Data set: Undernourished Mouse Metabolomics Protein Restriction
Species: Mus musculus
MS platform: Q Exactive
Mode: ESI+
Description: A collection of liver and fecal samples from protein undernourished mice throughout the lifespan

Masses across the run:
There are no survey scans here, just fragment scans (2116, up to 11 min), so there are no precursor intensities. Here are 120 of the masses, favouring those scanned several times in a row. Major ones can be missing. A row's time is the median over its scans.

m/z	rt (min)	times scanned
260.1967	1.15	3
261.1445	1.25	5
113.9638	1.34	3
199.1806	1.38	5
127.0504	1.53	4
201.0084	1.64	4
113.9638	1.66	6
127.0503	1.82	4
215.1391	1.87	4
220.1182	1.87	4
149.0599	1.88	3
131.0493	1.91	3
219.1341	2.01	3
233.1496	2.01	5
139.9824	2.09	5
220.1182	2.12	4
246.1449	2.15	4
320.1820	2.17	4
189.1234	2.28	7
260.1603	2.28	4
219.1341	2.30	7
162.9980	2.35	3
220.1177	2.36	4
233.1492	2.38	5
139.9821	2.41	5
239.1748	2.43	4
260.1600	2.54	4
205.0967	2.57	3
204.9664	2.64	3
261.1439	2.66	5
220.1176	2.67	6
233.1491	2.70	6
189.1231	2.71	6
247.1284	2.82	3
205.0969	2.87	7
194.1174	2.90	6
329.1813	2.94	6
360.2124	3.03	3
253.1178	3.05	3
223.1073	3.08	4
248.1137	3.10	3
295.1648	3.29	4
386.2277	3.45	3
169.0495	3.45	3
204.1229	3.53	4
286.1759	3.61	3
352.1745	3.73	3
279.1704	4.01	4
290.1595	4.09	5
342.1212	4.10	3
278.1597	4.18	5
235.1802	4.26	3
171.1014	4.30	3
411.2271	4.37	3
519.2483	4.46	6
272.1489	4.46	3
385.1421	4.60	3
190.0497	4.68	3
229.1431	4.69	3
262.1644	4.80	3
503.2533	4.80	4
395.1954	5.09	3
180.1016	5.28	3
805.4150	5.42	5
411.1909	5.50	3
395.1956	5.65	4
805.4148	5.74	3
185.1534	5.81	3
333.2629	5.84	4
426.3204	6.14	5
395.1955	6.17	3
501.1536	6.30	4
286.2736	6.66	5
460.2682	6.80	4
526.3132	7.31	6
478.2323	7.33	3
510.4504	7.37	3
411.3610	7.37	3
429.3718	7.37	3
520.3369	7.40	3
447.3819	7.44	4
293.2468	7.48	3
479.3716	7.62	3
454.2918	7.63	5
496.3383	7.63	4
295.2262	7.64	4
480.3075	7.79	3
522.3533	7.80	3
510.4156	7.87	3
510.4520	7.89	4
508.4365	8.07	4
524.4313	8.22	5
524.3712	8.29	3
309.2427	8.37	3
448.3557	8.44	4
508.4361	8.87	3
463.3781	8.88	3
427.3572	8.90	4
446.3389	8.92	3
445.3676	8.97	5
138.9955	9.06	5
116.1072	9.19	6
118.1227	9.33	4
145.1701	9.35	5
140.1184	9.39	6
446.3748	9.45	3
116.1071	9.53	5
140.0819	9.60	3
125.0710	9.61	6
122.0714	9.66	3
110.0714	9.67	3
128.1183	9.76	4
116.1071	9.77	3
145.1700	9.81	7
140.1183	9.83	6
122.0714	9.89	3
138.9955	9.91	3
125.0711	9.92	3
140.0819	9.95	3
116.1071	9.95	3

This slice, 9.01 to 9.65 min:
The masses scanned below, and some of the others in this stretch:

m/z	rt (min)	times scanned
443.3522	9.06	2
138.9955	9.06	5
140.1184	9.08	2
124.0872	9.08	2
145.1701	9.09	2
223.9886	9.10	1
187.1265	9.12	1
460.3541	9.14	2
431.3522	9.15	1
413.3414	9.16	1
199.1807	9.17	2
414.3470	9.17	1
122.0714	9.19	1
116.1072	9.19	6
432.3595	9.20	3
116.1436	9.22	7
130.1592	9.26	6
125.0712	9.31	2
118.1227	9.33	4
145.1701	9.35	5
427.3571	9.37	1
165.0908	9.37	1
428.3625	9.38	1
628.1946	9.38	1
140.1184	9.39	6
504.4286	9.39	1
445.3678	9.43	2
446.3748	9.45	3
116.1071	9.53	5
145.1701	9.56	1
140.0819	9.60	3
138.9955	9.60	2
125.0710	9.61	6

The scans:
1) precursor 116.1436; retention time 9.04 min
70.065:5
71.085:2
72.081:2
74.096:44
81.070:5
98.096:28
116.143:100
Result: C7H18N+; most likely C7H17N as [M+H]+. No structure assigned. Confidence 0.99. Class: Organonitrogen compounds.
Possible structures for C7H17N [M+H]+ (probability):
  N,N-diethylpropan-2-amine, CCN(CC)C(C)C, p=0.10
  CCCN(CC)CC, p=0.06
  not listed, p=0.84
Peak assignments:
  116.143: C7H18N+ (precursor)
  74.096: C4H12N+ loss of C3H6
  72.081: C4H10N+ loss of C3H8
  71.085: C5H11+ loss of C2H7N

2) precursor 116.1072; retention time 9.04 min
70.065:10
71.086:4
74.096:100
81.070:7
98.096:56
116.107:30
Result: Composition C6H14NO+; not identified further. Confidence 1.00.
Peak assignments:
  116.107: C6H14NO+ (precursor)
  98.096: C6H12N+ loss of H2O
  81.070: C6H9+ loss of H2O + NH3
  74.096: C4H12N+ loss of C2H2O
  71.086: C5H11+ loss of CH3NO
  70.065: C4H8N+ loss of C2H6O

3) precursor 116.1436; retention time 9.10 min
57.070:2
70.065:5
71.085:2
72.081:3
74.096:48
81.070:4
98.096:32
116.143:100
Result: C7H18N+; most likely C7H17N as [M+H]+. No structure assigned. Confidence 0.99. Class: Organonitrogen compounds.
Possible structures for C7H17N [M+H]+ (probability):
  N,N-diethylpropan-2-amine, CCN(CC)C(C)C, p=0.10
  CCCN(CC)CC, p=0.06
  not listed, p=0.84
Peak assignments:
  116.143: C7H18N+ (precursor)
  74.096: C4H12N+ loss of C3H6
  72.081: C4H10N+ loss of C3H8
  71.085: C5H11+ loss of C2H7N
  57.070: C4H9+ loss of C3H9N

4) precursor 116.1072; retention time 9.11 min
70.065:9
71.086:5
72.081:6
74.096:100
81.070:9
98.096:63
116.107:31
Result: Composition C6H14NO+; not identified further. Confidence 1.00.
Peak assignments:
  116.107: C6H14NO+ (precursor)
  98.096: C6H12N+ loss of H2O
  81.070: C6H9+ loss of H2O + NH3
  74.096: C4H12N+ loss of C2H2O
  72.081: C4H10N+ loss of C2H4O
  71.086: C5H11+ loss of CH3NO
  70.065: C4H8N+ loss of C2H6O

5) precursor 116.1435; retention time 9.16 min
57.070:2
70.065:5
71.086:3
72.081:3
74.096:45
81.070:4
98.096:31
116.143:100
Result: C7H18N+; most likely C7H17N as [M+H]+. No structure assigned. Confidence 0.99. Class: Organonitrogen compounds.
Possible structures for C7H17N [M+H]+ (probability):
  N,N-diethylpropan-2-amine, CCN(CC)C(C)C, p=0.10
  CCCN(CC)CC, p=0.06
  not listed, p=0.84
Peak assignments:
  116.143: C7H18N+ (precursor)
  74.096: C4H12N+ loss of C3H6
  72.081: C4H10N+ loss of C3H8
  71.086: C5H11+ loss of C2H7N
  57.070: C4H9+ loss of C3H9N

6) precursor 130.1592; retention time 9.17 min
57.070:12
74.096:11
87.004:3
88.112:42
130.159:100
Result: Composition C8H20N+; not identified further. Confidence 1.00.
Peak assignments:
  130.159: C8H20N+ (precursor)
  88.112: C5H14N+ loss of C3H6
  74.096: C4H12N+ loss of C4H8
  57.070: C4H9+ loss of C4H11N

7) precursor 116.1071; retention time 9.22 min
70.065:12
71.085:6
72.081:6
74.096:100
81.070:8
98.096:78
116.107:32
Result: Composition C6H14NO+; not identified further. Confidence 1.00.
Peak assignments:
  116.107: C6H14NO+ (precursor)
  98.096: C6H12N+ loss of H2O
  81.070: C6H9+ loss of H2O + NH3
  74.096: C4H12N+ loss of C2H2O
  72.081: C4H10N+ loss of C2H4O
  71.085: C5H11+ loss of CH3NO
  70.065: C4H8N+ loss of C2H6O

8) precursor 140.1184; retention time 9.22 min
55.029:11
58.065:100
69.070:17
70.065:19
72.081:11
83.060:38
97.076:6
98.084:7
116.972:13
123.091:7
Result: C7H14N3+; most likely C7H13N3 as [M+H]+. No structure assigned. Confidence 0.95.
Possible structures for C7H13N3 [M+H]+ (probability):
  Triazabicyclodecene, C1CN=C2NCCCN2C1, p=0.23
  not listed, p=0.77
Peak assignments:
  123.091: C7H11N2+ loss of NH3
  97.076: C5H9N2+ loss of C2H5N
  83.060: C4H7N2+ loss of C3H7N
  72.081: C4H10N+ loss of C3H4N2
  70.065: C4H8N+ loss of C3H6N2
  69.070: C5H9+ loss of C2H5N3
  58.065: C3H8N+ loss of C4H6N2
  55.029: C2H3N2+ loss of C5H11N

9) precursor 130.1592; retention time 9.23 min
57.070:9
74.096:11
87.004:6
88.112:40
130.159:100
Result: Composition C8H20N+; not identified further. Confidence 1.00.
Peak assignments:
  130.159: C8H20N+ (precursor)
  88.112: C5H14N+ loss of C3H6
  74.096: C4H12N+ loss of C4H8
  57.070: C4H9+ loss of C4H11N

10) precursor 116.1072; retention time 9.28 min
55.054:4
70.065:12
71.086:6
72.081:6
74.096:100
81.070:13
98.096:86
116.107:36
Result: Composition C6H14NO+; not identified further. Confidence 1.00.
Peak assignments:
  116.107: C6H14NO+ (precursor)
  98.096: C6H12N+ loss of H2O
  81.070: C6H9+ loss of H2O + NH3
  74.096: C4H12N+ loss of C2H2O
  72.081: C4H10N+ loss of C2H4O
  71.086: C5H11+ loss of CH3NO
  70.065: C4H8N+ loss of C2H6O
  55.054: C4H7+ loss of C2H7NO

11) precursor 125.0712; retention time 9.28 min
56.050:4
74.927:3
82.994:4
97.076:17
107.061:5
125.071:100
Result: C6H9N2O+; most likely C6H8N2O as [M+H]+. No structure assigned. Confidence 0.94.
Possible structures for C6H8N2O [M+H]+ (probability):
  3-methyl-4H-pyrimidine-6-carbaldehyde, CN1C=NC(C=O)=CC1, p=0.27
  2-prop-2-enyl-1,4-dihydroimidazol-5-one, C=CCC1=NCC(=O)N1, p=0.15
  3-methyl-1,3-dihydro-1,4-diazepin-2-one, CC1N=CC=CNC1=O, p=0.10
  not listed, p=0.48
Peak assignments:
  125.071: C6H9N2O+ (precursor)
  107.061: C6H7N2+ loss of H2O
  97.076: C5H9N2+ loss of CO
  56.050: C3H6N+ loss of C3H3NO

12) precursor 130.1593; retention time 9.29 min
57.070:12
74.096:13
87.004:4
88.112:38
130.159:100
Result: Composition C8H20N+; not identified further. Confidence 1.00.
Peak assignments:
  130.159: C8H20N+ (precursor)
  88.112: C5H14N+ loss of C3H6
  74.096: C4H12N+ loss of C4H8
  57.070: C4H9+ loss of C4H11N

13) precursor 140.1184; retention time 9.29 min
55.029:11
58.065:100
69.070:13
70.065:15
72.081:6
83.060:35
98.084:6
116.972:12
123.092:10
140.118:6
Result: C7H14N3+; most likely C7H13N3 as [M+H]+. No structure assigned. Confidence 0.95.
Possible structures for C7H13N3 [M+H]+ (probability):
  Triazabicyclodecene, C1CN=C2NCCCN2C1, p=0.23
  not listed, p=0.77
Peak assignments:
  140.118: C7H14N3+ (precursor)
  123.092: C7H11N2+ loss of NH3
  83.060: C4H7N2+ loss of C3H7N
  72.081: C4H10N+ loss of C3H4N2
  70.065: C4H8N+ loss of C3H6N2
  69.070: C5H9+ loss of C2H5N3
  58.065: C3H8N+ loss of C4H6N2
  55.029: C2H3N2+ loss of C5H11N

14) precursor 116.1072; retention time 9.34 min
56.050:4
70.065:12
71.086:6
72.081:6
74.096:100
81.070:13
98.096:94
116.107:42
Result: Composition C6H14NO+; not identified further. Confidence 1.00.
Peak assignments:
  116.107: C6H14NO+ (precursor)
  98.096: C6H12N+ loss of H2O
  81.070: C6H9+ loss of H2O + NH3
  74.096: C4H12N+ loss of C2H2O
  72.081: C4H10N+ loss of C2H4O
  71.086: C5H11+ loss of CH3NO
  70.065: C4H8N+ loss of C2H6O
  56.050: C3H6N+ loss of C3H8O

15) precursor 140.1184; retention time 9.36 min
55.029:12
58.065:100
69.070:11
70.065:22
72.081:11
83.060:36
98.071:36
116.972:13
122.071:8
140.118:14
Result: C7H14N3+; most likely C7H13N3 as [M+H]+. No structure assigned. Confidence 0.96.
Possible structures for C7H13N3 [M+H]+ (probability):
  Triazabicyclodecene, C1CN=C2NCCCN2C1, p=0.23
  not listed, p=0.77
Peak assignments:
  140.118: C7H14N3+ (precursor)
  98.071: C4H8N3+ loss of C3H6
  83.060: C4H7N2+ loss of C3H7N
  72.081: C4H10N+ loss of C3H4N2
  70.065: C4H8N+ loss of C3H6N2
  69.070: C5H9+ loss of C2H5N3
  58.065: C3H8N+ loss of C4H6N2
  55.029: C2H3N2+ loss of C5H11N

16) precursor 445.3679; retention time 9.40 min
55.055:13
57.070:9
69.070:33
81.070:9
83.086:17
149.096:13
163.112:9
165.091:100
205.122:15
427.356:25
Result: Composition C29H49O3+; not identified further. Confidence 1.00.
Peak assignments:
  427.356: C29H47O2+ loss of H2O
  205.122: C13H17O2+
  165.091: C10H13O2+
  163.112: C11H15O+
  149.096: C10H13O+
  83.086: C6H11+
  81.070: C6H9+
  69.070: C5H9+
  57.070: C4H9+
  55.055: C4H7+

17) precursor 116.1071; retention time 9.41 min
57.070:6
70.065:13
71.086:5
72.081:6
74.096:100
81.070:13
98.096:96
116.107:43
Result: Composition C6H14NO+; not identified further. Confidence 1.00.
Peak assignments:
  116.107: C6H14NO+ (precursor)
  98.096: C6H12N+ loss of H2O
  81.070: C6H9+ loss of H2O + NH3
  74.096: C4H12N+ loss of C2H2O
  72.081: C4H10N+ loss of C2H4O
  71.086: C5H11+ loss of CH3NO
  70.065: C4H8N+ loss of C2H6O
  57.070: C4H9+ loss of C2H5NO

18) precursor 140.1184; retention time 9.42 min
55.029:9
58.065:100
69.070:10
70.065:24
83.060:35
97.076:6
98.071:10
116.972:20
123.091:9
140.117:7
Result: C7H14N3+; most likely C7H13N3 as [M+H]+. No structure assigned. Confidence 0.96.
Possible structures for C7H13N3 [M+H]+ (probability):
  Triazabicyclodecene, C1CN=C2NCCCN2C1, p=0.23
  not listed, p=0.77
Peak assignments:
  140.117: C7H14N3+ (precursor)
  123.091: C7H11N2+ loss of NH3
  98.071: C4H8N3+ loss of C3H6
  97.076: C5H9N2+ loss of C2H5N
  83.060: C4H7N2+ loss of C3H7N
  70.065: C4H8N+ loss of C3H6N2
  69.070: C5H9+ loss of C2H5N3
  58.065: C3H8N+ loss of C4H6N2
  55.029: C2H3N2+ loss of C5H11N

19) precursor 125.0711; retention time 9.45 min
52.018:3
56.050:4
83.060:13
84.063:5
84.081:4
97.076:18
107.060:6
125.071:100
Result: C6H9N2O+; most likely C6H8N2O as [M+H]+. No structure assigned. Confidence 0.94.
Peak assignments:
  125.071: C6H9N2O+ (precursor)
  107.060: C6H7N2+ loss of H2O
  97.076: C5H9N2+ loss of CO
  83.060: C4H7N2+ loss of C2H2O
  56.050: C3H6N+ loss of C3H3NO
  52.018: C3H2N+ loss of C3H7NO

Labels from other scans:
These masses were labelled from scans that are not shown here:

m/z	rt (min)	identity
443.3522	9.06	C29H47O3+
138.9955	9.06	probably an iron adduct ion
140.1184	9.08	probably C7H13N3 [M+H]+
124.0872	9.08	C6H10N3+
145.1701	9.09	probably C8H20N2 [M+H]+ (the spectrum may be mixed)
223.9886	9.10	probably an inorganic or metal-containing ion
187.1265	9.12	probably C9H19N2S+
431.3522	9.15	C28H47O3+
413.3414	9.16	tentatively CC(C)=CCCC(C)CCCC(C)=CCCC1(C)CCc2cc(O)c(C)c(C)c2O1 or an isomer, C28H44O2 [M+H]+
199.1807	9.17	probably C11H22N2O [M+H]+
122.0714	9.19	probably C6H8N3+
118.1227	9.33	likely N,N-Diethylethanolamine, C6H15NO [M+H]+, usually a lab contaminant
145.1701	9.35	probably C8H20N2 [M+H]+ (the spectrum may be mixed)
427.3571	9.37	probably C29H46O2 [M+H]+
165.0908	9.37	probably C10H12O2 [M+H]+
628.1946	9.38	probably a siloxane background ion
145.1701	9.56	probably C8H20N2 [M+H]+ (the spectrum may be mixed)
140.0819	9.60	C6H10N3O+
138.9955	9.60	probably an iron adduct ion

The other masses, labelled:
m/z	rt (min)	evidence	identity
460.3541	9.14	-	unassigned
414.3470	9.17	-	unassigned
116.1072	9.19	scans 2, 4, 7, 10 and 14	C6H14NO+
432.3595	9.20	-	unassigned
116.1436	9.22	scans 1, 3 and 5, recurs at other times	probably C7H17N [M+H]+ (perhaps background, or a peak's tail)
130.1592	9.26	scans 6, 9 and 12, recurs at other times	C8H20N+ (perhaps background, or a peak's tail)
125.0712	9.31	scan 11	probably C6H8N2O [M+H]+
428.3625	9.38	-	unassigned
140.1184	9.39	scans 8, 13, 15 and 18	probably C7H13N3 [M+H]+
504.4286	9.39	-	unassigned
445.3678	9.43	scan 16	C29H49O3+
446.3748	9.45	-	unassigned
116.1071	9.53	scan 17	C6H14NO+
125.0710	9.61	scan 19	probably C6H8N2O [M+H]+